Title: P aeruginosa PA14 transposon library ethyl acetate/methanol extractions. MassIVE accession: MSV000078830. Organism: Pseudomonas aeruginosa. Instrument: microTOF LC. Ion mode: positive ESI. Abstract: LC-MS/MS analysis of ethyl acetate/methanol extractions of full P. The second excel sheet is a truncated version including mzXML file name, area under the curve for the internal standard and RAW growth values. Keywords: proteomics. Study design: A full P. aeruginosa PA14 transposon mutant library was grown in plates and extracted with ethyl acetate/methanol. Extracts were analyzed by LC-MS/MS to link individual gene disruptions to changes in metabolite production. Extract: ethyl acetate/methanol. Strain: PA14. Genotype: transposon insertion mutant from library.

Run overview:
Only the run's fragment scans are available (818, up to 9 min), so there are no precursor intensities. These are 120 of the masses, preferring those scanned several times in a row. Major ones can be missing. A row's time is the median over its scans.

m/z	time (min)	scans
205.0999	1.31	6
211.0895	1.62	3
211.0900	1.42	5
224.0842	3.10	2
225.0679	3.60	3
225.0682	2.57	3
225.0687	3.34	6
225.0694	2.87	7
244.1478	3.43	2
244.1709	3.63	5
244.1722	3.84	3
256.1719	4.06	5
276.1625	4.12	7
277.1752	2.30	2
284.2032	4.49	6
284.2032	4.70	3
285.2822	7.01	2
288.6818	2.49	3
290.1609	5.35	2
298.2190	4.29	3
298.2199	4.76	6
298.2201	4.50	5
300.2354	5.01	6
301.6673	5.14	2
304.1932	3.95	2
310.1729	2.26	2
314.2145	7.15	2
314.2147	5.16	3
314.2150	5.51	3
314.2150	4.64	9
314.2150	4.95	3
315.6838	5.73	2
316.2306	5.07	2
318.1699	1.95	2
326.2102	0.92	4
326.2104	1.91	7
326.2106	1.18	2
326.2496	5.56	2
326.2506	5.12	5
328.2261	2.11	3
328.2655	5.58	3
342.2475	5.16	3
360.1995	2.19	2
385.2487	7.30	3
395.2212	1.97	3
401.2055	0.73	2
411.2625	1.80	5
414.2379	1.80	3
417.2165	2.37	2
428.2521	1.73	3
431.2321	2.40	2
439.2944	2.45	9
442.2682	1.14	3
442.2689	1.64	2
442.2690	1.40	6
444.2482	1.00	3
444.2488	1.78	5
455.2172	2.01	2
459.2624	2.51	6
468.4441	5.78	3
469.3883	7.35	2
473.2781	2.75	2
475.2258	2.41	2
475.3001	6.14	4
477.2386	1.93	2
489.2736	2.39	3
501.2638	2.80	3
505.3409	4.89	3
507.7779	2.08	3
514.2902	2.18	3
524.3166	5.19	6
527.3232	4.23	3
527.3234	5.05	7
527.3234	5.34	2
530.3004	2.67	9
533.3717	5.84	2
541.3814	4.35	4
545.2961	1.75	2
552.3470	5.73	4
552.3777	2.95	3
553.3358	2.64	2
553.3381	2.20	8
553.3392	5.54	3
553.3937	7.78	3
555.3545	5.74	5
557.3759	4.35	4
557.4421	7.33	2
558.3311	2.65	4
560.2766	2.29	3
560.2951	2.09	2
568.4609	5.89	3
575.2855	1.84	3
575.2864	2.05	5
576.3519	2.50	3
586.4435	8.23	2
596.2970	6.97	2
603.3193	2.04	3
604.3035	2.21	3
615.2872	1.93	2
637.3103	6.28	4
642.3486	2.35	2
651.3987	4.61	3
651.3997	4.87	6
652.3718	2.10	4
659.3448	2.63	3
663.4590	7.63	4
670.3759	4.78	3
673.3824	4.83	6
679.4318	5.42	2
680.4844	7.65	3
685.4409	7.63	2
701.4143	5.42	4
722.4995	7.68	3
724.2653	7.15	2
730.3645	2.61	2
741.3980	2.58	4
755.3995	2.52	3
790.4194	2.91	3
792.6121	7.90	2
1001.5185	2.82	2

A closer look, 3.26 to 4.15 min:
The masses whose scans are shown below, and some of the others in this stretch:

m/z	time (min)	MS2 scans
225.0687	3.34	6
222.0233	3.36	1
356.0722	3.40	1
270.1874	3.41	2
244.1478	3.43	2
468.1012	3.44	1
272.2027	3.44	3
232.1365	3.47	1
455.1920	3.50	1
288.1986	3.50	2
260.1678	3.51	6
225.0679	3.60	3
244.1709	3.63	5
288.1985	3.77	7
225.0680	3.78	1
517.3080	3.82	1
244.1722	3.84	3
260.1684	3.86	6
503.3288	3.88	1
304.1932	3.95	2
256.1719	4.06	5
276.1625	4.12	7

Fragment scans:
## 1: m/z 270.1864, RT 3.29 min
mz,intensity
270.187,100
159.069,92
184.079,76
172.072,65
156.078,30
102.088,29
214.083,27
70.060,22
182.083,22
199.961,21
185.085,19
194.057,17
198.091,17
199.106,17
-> C18H24NO+; most likely C18H23NO as [M+H]+. No structure assigned. Much of the strong signal is not assigned to this ion.

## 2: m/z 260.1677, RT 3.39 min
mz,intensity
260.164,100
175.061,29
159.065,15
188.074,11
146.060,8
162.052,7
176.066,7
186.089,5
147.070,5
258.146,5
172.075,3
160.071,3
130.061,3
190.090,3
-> Reads as calcium adduct ion (CaC15H26N+). Confidence 0.53.

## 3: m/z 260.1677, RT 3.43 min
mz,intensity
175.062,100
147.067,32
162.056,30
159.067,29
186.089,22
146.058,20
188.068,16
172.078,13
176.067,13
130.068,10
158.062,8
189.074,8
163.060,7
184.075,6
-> Reads as calcium adduct ion (CaC15H26N+). Confidence 0.70.

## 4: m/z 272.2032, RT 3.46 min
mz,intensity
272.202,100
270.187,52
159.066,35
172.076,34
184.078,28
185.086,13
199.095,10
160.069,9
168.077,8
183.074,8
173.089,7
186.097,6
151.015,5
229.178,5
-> Best ion formula, uncertain: C18H26NO+. A better scan would help confirm this.

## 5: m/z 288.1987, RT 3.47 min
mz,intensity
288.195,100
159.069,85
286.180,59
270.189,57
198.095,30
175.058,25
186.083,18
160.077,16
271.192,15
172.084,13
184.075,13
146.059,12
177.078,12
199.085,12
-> Best ion formula, uncertain: C18H26NO2+.

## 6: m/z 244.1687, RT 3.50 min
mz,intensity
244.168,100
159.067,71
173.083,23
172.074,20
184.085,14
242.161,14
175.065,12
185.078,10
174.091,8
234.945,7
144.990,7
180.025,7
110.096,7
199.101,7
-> C16H22NO+; most likely C16H21NO as [M+H]+. No structure assigned. Confidence 0.86. Class: Quinolines and derivatives.
Peak formulas, by exact mass:
- 174.091: C11H12NO+ (C5H10 lost)
- 172.074: C11H10NO+ (C5H12 lost)
- 110.096: C7H12N+ (C9H10O lost)
Chance of each structure for C16H21NO [M+H]+:
- HHQ, CCCCCCCc1cc(=O)c2ccccc2[nH]1 0.25
- 2-(5-methylhexyl)-1H-quinolin-4-one, CC(C)CCCCc1cc(=O)c2ccccc2[nH]1 0.18
- none of these 0.57

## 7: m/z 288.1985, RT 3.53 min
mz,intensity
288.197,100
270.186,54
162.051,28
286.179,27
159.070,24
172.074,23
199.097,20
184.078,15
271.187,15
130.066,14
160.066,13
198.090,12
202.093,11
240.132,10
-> Best ion formula, uncertain: C18H26NO2+.

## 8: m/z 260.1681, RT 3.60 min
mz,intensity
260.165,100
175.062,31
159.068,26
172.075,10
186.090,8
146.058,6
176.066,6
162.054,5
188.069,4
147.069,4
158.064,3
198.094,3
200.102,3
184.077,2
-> Reads as calcium adduct ion (CaC15H26N+). Confidence 0.70.

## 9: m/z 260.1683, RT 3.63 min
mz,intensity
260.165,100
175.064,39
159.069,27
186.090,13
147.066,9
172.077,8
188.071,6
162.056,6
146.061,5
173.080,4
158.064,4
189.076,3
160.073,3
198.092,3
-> Reads as calcium adduct ion (CaC15H26N+). Confidence 0.70.

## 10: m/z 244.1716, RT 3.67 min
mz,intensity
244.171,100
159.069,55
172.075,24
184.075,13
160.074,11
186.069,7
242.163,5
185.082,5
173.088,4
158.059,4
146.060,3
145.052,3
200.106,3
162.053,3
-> C16H22NO+; most likely C16H21NO as [M+H]+. No structure assigned. A better scan would help confirm this. Confidence 0.72.
Peak formulas, by exact mass:
- 244.171: C16H22NO+ (precursor)
- 200.106: C13H14NO+ (C3H8 lost)
- 172.075: C11H10NO+ (C5H12 lost)
- 158.059: C10H8NO+ (C6H14 lost)
- 146.060: C9H8NO+ (C7H14 lost)
Chance of each structure for C16H21NO [M+H]+:
- HHQ, CCCCCCCc1cc(=O)c2ccccc2[nH]1 0.16
- 2-(5-methylhexyl)-1H-quinolin-4-one, CC(C)CCCCc1cc(=O)c2ccccc2[nH]1 0.03
- none of these 0.81

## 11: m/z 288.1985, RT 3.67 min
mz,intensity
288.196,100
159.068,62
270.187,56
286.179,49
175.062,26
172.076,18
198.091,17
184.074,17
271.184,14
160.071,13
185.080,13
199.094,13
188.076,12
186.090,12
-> Best ion formula, uncertain: C18H26NO2+. Confidence 0.83.
Peak formulas, by exact mass:
- 288.196: C18H26NO2+ (precursor)
- 270.187: C18H24NO+ (H2O lost)
- 186.090: C12H12NO+ (C6H14O lost)
- 172.076: C11H10NO+ (C7H16O lost)

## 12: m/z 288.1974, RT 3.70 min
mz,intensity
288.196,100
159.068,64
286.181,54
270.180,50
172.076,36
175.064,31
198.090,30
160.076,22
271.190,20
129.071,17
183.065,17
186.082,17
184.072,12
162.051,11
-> Ion formula C18H26NO2+; adduct and structure open.

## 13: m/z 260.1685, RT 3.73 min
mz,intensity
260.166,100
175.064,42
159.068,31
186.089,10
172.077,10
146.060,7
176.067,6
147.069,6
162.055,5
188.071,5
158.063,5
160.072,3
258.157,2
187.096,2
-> Reads as calcium adduct ion (CaC15H26N+). Confidence 0.70.

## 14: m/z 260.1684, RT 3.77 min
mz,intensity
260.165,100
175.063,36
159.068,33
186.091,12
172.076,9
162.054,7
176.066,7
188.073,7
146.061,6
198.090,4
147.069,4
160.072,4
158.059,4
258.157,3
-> Reads as calcium adduct ion (CaC15H26N+). Confidence 0.70.

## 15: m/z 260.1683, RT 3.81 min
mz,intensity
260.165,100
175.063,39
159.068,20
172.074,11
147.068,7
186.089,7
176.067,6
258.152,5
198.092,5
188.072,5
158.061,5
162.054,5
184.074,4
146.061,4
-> Reads as calcium adduct ion (CaC15H26N+). Confidence 0.70.

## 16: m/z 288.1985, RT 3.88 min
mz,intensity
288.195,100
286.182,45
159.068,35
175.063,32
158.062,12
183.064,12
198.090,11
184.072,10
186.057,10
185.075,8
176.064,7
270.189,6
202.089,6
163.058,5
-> Best ion formula, uncertain: C18H26NO2+.

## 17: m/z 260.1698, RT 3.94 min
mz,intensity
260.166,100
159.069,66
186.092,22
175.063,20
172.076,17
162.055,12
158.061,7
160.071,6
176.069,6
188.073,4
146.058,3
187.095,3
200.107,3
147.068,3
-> Reads as calcium adduct ion (CaC15H26N+). Confidence 0.70.

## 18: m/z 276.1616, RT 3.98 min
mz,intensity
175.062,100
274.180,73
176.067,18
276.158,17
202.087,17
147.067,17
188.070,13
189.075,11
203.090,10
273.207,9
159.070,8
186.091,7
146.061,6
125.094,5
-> C16H22NO3+; most likely C16H21NO3 as [M+H]+. No structure assigned. A better scan would help confirm this. Confidence 0.71.
Peak formulas, by exact mass:
- 276.158: C16H22NO3+ (precursor)
- 202.087: C12H12NO2+ (C4H10O lost)
- 188.070: C11H10NO2+ (C5H12O lost)
- 186.091: C12H12NO+ (C4H10O2 lost)
- 146.061: C9H8NO+ (C7H14O2 lost)
- 125.094: C8H13O+ (C8H9NO2 lost)
Chance of each structure:
- 2-heptyl-1,3-dihydroxyquinolin-4-one, CCCCCCCc1c(O)c(=O)c2ccccc2n1O as [M+H]+ 0.10
- 1-hydroxy-2-(7-hydroxyheptyl)quinolin-1-ium-4-ol, OCCCCCCCc1cc(O)c2ccccc2[n+]1O as [M+H]+ 0.08
- 3-hydroxy-2-(7-hydroxyheptyl)-1H-quinolin-4-one, OCCCCCCCc1nc2ccccc2c(O)c1O as [M+H]+ (in silico) 0.08
- none of these 0.74

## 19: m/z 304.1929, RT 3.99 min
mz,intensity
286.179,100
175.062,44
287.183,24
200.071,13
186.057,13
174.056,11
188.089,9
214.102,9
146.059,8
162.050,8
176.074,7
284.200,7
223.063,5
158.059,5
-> Best ion formula, uncertain: C18H26NO3+. A better scan would help confirm this. Confidence 0.81.
Peak formulas, by exact mass:
- 286.179: C18H24NO2+ (H2O lost)
- 174.056: C10H8NO2+ (C8H18O lost)
- 158.059: C10H8NO+ (C8H18O2 lost)
- 146.059: C9H8NO+ (C9H18O2 lost)

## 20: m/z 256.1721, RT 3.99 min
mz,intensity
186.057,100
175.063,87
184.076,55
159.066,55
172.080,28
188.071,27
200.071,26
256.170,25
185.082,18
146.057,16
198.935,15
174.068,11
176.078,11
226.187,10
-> Reads as calcium adduct ion (CaC13H28O2+). Confidence 0.89.

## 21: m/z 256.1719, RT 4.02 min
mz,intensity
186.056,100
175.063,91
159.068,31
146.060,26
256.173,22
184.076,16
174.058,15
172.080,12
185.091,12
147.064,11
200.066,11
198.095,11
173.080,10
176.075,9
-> Best ion formula, uncertain: C17H22NO+. Much of the strong signal is not assigned to this ion.

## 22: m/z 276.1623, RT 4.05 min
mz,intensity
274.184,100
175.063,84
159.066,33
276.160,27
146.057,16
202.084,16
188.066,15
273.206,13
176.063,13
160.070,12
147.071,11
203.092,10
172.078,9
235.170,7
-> Best ion formula, uncertain: C16H22NO3+.

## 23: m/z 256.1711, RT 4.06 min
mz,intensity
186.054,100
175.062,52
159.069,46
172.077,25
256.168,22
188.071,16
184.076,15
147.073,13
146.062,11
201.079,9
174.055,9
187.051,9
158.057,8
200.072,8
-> Best ion formula, uncertain: C17H22NO+. Much of the strong signal is not assigned to this ion.

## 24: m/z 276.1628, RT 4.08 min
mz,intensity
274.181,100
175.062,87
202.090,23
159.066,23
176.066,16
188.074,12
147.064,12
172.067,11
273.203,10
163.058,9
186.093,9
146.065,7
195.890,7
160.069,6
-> Best ion formula, uncertain: C16H22NO3+. A better scan would help confirm this. Much of the strong signal is not assigned to this ion.

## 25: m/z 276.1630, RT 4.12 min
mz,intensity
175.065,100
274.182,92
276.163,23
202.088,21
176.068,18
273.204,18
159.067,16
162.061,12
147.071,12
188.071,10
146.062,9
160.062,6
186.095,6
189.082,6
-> Best ion formula, uncertain: C16H22NO3+. A better scan would help confirm this.

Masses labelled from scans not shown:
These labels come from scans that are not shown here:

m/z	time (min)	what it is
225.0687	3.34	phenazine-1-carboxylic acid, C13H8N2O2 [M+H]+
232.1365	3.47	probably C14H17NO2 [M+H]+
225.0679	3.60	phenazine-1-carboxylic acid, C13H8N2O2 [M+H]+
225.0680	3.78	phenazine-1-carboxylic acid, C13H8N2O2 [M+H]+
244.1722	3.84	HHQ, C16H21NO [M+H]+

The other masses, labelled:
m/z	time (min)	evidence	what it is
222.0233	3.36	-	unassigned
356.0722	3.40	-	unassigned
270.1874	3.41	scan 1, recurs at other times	probably C18H23NO [M+H]+ (the spectrum may be mixed) (perhaps background, or a peak's tail)
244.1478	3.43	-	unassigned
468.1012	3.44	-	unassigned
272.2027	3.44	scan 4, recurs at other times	tentatively C18H26NO+ (perhaps background, or a peak's tail)
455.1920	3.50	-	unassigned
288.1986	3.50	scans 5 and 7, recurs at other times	tentatively C18H26NO2+ (perhaps background, or a peak's tail)
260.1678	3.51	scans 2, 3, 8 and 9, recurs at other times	probably a calcium adduct ion (perhaps background, or a peak's tail)
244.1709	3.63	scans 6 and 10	probably C16H21NO [M+H]+
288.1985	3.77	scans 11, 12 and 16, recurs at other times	tentatively C18H26NO2+ (perhaps background, or a peak's tail)
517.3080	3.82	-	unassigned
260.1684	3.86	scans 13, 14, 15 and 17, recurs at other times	probably a calcium adduct ion (perhaps background, or a peak's tail)
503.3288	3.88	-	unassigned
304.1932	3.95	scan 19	tentatively C18H26NO3+
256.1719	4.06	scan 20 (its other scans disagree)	probably a calcium adduct ion
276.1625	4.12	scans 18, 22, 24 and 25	probably C16H21NO3 [M+H]+